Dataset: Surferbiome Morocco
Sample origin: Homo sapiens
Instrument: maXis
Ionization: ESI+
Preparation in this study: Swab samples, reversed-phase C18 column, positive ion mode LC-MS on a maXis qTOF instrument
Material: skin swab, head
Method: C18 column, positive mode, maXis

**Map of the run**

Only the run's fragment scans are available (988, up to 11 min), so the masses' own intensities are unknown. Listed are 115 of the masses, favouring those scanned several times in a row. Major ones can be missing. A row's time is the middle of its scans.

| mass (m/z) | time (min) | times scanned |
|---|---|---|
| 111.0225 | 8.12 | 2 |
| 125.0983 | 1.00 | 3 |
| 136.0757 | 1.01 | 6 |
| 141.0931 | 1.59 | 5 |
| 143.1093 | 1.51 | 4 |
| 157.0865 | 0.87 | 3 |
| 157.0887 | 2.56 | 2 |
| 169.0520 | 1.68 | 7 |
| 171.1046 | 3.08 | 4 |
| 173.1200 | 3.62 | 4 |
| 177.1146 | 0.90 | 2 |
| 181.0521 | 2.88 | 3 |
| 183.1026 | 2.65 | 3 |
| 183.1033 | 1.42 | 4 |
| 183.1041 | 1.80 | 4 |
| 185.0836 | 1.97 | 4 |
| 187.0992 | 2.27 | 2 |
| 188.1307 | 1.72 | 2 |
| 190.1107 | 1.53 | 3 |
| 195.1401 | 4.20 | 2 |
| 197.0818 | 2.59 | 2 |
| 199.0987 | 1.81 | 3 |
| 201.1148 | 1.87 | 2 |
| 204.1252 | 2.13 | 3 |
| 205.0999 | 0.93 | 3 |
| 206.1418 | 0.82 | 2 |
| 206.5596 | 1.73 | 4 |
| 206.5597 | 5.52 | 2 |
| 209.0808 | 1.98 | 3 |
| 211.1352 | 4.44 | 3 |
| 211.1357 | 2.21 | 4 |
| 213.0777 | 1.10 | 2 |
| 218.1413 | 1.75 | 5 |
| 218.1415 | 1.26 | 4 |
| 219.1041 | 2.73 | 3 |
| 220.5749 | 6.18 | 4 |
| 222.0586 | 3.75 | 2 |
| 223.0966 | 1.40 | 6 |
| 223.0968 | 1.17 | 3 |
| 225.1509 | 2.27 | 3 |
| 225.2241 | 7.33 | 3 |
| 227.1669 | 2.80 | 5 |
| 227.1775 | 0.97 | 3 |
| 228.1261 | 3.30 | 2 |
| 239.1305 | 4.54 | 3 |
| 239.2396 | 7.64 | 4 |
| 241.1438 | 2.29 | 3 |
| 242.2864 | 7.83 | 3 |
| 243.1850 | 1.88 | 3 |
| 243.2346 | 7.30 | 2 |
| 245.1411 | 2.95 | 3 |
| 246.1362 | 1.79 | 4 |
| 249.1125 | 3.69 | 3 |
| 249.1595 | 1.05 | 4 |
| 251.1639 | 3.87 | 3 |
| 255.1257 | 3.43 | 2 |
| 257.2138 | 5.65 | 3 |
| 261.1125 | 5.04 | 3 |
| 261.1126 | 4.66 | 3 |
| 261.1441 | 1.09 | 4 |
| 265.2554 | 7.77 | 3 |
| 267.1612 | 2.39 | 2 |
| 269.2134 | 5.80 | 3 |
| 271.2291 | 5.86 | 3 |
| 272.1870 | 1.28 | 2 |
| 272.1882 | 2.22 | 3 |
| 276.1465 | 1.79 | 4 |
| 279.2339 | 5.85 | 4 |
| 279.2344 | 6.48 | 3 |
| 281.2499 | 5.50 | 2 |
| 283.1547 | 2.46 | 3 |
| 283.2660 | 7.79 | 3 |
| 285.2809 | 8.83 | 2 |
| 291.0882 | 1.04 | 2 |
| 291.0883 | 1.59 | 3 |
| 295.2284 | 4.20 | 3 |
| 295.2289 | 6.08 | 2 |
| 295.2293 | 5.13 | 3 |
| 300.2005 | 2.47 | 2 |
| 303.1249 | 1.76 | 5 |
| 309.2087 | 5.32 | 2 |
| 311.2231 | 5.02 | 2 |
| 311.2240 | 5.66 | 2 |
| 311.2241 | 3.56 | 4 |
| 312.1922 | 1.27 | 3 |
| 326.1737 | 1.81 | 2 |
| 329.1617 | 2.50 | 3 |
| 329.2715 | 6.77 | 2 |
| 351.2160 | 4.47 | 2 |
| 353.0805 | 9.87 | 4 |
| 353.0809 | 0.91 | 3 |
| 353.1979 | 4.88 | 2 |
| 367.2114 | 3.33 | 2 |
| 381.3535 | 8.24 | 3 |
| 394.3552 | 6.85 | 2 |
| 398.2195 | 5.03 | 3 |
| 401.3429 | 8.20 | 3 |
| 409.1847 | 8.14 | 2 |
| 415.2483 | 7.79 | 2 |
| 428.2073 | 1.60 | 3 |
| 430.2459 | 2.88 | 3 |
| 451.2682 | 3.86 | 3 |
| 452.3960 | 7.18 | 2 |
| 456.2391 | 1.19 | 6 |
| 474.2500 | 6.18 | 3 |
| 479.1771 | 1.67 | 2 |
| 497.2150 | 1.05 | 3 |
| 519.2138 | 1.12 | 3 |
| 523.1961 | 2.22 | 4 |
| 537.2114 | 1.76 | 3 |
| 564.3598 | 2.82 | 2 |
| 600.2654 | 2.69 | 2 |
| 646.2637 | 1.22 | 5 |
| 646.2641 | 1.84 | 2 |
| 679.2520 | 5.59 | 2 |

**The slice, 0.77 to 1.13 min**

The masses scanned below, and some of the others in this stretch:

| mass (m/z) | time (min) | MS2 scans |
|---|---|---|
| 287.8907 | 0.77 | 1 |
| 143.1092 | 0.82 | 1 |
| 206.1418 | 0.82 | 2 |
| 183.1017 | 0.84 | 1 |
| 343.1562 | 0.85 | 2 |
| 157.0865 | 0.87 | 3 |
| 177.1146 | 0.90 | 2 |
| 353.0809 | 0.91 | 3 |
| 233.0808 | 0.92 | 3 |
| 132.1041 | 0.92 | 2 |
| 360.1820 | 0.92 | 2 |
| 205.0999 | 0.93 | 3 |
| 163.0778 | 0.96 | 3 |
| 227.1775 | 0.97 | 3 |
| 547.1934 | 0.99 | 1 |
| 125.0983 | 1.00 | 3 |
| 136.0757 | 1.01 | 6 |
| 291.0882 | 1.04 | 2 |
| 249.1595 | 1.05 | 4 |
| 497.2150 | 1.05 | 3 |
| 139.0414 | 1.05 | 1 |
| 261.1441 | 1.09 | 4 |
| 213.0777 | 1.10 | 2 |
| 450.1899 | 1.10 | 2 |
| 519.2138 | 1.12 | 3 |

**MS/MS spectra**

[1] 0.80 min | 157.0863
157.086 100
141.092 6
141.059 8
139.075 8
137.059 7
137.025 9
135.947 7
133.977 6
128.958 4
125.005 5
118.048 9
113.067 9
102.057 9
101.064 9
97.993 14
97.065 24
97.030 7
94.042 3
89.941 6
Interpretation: The ion is C8H13O3+. This scan alone may not settle the call.

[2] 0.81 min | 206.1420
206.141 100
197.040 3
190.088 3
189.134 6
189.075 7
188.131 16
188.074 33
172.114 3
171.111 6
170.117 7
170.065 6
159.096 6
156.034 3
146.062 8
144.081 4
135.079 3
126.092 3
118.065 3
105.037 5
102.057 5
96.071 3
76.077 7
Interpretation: Losses from the precursor: H2O to 188.131. Low-mass fragments fit 102.057 C4H8NO2+, 76.077 C3H10NO+. No confident formula. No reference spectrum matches.

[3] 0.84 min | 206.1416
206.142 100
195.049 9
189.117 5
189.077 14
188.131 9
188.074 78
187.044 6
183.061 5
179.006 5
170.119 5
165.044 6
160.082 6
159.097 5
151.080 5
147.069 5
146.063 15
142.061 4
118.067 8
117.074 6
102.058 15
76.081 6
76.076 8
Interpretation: Losses from the precursor: H2O to 188.131. No confident formula. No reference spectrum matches.

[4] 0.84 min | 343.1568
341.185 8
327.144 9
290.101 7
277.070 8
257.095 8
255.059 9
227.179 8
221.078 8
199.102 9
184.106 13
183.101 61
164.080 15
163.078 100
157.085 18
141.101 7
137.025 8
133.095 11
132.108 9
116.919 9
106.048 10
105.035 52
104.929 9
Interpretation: Tentatively Di(propylene glycol) dibenzoate, CC(COCC(C)OC(=O)c1ccccc1)OC(=O)c1ccccc1 or a related isomer (C20H22O5, [M+H]+).
Ranked candidates for C20H22O5 [M+H]+:
Di(propylene glycol) dibenzoate, CC(COCC(C)OC(=O)c1ccccc1)OC(=O)c1ccccc1 (0.43)
2-(2-benzoyloxypropoxy)propyl benzoate, CC(COC(=O)c1ccccc1)OCC(C)OC(=O)c1ccccc1 (0.19)
3-(3-benzoyloxypropoxy)propyl benzoate, O=C(OCCCOCCCOC(=O)c1ccccc1)c1ccccc1 (0.09)
3-(2-benzoyloxypropoxy)propyl benzoate, CC(COCCCOC(=O)c1ccccc1)OC(=O)c1ccccc1 (0.03)
something else (0.26)
Peak assignments:
105.035 = C7H5O+
137.025 = C7H5O3+
163.078 = C10H11O2+
183.101 = C10H15O3+

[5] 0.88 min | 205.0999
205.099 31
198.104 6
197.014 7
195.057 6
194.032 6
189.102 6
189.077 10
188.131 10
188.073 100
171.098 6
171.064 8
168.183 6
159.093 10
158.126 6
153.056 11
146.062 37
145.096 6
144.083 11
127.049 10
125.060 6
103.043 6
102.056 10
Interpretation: Tentatively 2-(1H-indol-3-ylmethylamino)acetic acid, O=C(O)CNCc1c[nH]c2ccccc12 (C11H12N2O2, [M+H]+).
Ranked candidates for C11H12N2O2 [M+H]+:
2-(1H-indol-3-ylmethylamino)acetic acid, O=C(O)CNCc1c[nH]c2ccccc12 (0.54)
Tryptophan, NC(Cc1c[nH]c2ccccc12)C(=O)O (0.17)
something else (0.29)
Peak assignments:
102.056 = C4H8NO2+
125.060 = C7H9O2+
144.083 = C10H10N+
146.062 = C9H8NO+
159.093 = C10H11N2+
188.073 = C11H10NO2+
205.099 = C11H13N2O2+ (precursor)

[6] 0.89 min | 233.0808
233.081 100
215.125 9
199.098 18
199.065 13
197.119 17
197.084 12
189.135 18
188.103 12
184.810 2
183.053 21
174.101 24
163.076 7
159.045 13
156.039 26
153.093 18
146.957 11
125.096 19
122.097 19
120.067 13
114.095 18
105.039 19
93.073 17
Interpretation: Tentative composition C11H14NaO4+. This scan alone may not settle the call.

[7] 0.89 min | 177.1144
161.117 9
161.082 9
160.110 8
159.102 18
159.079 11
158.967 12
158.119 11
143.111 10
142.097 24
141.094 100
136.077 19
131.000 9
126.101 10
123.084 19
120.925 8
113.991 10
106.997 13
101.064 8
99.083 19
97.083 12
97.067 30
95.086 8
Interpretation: Tentative composition C8H17O4+.

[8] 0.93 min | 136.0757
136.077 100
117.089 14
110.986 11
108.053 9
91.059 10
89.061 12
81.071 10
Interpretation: Tentative composition C8H10NO+. This scan alone may not settle the call.

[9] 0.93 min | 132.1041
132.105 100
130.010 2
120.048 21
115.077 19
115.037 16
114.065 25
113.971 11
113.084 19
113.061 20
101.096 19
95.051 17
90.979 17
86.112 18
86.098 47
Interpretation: The ion is C6H14NO2+. This scan alone may not settle the call.

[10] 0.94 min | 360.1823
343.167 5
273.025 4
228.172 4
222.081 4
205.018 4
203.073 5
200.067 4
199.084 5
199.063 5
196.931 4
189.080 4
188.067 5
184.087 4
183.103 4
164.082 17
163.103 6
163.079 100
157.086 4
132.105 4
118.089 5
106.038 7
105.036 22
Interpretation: Tentative composition C20H26NO5+. Much of the strong signal is not assigned to this ion.

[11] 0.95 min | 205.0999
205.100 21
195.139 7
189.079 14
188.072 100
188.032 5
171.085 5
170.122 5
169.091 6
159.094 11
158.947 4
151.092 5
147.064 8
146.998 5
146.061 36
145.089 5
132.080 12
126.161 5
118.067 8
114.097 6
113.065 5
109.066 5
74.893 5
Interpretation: Likely formula C11H12N2O2 ([M+H]+, ion C11H13N2O2+). Class: Carboxylic acids and derivatives.
Ranked candidates for C11H12N2O2 [M+H]+:
Tryptophan, NC(Cc1c[nH]c2ccccc12)C(=O)O (0.32)
something else (0.68)
Peak assignments:
109.066 = C7H9O+
118.067 = C8H8N+
132.080 = C9H10N+
146.061 = C9H8NO+
159.094 = C10H11N2+
188.072 = C11H10NO2+
205.100 = C11H13N2O2+ (precursor)

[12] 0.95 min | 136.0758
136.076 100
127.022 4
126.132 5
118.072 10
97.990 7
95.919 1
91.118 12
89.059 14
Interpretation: Tentative composition C8H10NO+. This scan alone may not settle the call.

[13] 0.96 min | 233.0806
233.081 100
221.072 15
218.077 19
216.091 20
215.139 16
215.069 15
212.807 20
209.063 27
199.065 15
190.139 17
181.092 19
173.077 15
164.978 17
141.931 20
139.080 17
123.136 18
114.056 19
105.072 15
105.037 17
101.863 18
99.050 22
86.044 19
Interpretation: Tentative composition C11H14NaO4+. This scan alone may not settle the call. Much of the strong signal is not assigned to this ion.

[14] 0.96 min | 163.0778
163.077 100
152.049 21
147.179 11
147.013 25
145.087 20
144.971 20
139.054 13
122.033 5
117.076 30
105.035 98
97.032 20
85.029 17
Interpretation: Tentative composition C10H11O2+. This scan alone may not settle the call.

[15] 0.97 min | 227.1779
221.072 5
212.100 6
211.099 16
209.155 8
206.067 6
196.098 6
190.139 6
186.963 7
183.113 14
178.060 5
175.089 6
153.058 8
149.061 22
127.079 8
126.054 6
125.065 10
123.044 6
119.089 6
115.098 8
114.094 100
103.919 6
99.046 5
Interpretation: The ion is C12H23N2O2+. This scan alone may not settle the call. Much of the strong signal is not assigned to this ion.

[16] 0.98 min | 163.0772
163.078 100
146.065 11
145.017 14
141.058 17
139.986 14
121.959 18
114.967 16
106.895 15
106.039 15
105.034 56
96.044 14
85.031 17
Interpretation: Tentative composition C10H11O2+. This scan alone may not settle the call.

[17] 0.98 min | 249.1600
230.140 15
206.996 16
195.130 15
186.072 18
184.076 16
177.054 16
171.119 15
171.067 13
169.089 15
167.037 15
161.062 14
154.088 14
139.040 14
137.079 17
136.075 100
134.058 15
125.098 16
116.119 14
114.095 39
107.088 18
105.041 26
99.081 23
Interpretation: The ion is C12H22N2NaO2+. Another ion of the same compound would help confirm this.

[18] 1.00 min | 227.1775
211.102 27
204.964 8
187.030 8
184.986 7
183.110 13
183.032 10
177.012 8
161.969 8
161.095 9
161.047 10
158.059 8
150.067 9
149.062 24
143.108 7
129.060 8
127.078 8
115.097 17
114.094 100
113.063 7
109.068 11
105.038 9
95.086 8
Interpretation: The ion is C12H23N2O2+. This scan alone may not settle the call.
Peak assignments:
95.086 = C7H11+
114.094 = C6H12NO+
127.078 = C7H11O2+
143.108 = C8H15O2+

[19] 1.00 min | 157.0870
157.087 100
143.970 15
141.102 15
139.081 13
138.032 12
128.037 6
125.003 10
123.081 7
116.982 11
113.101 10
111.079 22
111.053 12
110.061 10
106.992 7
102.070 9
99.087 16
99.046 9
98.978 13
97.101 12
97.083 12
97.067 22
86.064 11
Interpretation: Tentative composition C8H13O3+.

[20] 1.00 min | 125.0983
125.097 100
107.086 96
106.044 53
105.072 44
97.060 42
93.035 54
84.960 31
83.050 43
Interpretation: The ion is C8H13O+. This scan alone may not settle the call.

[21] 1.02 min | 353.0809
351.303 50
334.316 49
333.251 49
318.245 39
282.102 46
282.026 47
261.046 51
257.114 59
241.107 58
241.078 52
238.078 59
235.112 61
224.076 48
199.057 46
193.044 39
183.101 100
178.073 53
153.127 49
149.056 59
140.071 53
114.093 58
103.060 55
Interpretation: Ranked ion formulas (unconfirmed): C15H17N2O6S+ 0.09. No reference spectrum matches.

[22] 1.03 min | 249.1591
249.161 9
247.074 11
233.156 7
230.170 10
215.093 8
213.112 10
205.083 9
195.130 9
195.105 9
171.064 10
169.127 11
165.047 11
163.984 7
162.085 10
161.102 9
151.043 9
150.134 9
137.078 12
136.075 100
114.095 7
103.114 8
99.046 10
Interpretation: The ion is C12H22N2NaO2+. Another ion of the same compound would help confirm this.
Peak assignments:
99.046 = C5H7O2+
136.075 = C6H11NNaO+
249.161 = C12H22N2NaO2+ (precursor)

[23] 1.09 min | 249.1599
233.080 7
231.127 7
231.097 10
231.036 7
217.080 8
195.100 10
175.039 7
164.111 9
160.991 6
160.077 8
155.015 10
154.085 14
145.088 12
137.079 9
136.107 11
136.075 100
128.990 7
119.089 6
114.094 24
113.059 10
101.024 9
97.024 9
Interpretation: The ion is C12H22N2NaO2+. Another ion of the same compound would help confirm this.
Peak assignments:
113.059 = C4H10NaO2+
114.094 = C6H12NO+
154.085 = C6H13NNaO2+

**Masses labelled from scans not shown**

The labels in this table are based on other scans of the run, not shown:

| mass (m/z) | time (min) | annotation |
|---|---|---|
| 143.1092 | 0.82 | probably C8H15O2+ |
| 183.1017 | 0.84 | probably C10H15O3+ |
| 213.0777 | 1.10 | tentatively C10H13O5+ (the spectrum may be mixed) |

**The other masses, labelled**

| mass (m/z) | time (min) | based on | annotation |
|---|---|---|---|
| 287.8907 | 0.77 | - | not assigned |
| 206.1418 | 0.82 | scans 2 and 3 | not assigned |
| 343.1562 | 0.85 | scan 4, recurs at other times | tentatively Di(propylene glycol) dibenzoate or an isomer, C20H22O5 [M+H]+, usually a lab contaminant (perhaps background, or a peak's tail) |
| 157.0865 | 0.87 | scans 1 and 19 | probably C8H13O3+ |
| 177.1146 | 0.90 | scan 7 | tentatively C8H17O4+ |
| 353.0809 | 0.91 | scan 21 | not assigned |
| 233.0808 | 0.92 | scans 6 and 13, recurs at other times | tentatively C11H14NaO4+ (perhaps background, or a peak's tail) |
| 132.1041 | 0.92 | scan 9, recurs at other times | probably C6H14NO2+ (perhaps background, or a peak's tail) |
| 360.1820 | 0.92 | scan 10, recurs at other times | tentatively C20H26NO5+ (the spectrum may be mixed) (perhaps background, or a peak's tail) |
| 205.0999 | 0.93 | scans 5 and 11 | tentatively 2-(1H-indol-3-ylmethylamino)acetic acid, C11H12N2O2 [M+H]+ |
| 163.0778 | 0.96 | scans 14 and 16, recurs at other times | tentatively C10H11O2+ (perhaps background, or a peak's tail) |
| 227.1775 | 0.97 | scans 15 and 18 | probably C12H23N2O2+ (the spectrum may be mixed) |
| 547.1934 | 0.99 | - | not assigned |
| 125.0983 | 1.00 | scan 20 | probably C8H13O+ |
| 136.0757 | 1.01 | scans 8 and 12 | tentatively C8H10NO+ |
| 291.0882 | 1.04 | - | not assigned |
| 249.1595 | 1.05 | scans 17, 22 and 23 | probably C12H22N2NaO2+ |
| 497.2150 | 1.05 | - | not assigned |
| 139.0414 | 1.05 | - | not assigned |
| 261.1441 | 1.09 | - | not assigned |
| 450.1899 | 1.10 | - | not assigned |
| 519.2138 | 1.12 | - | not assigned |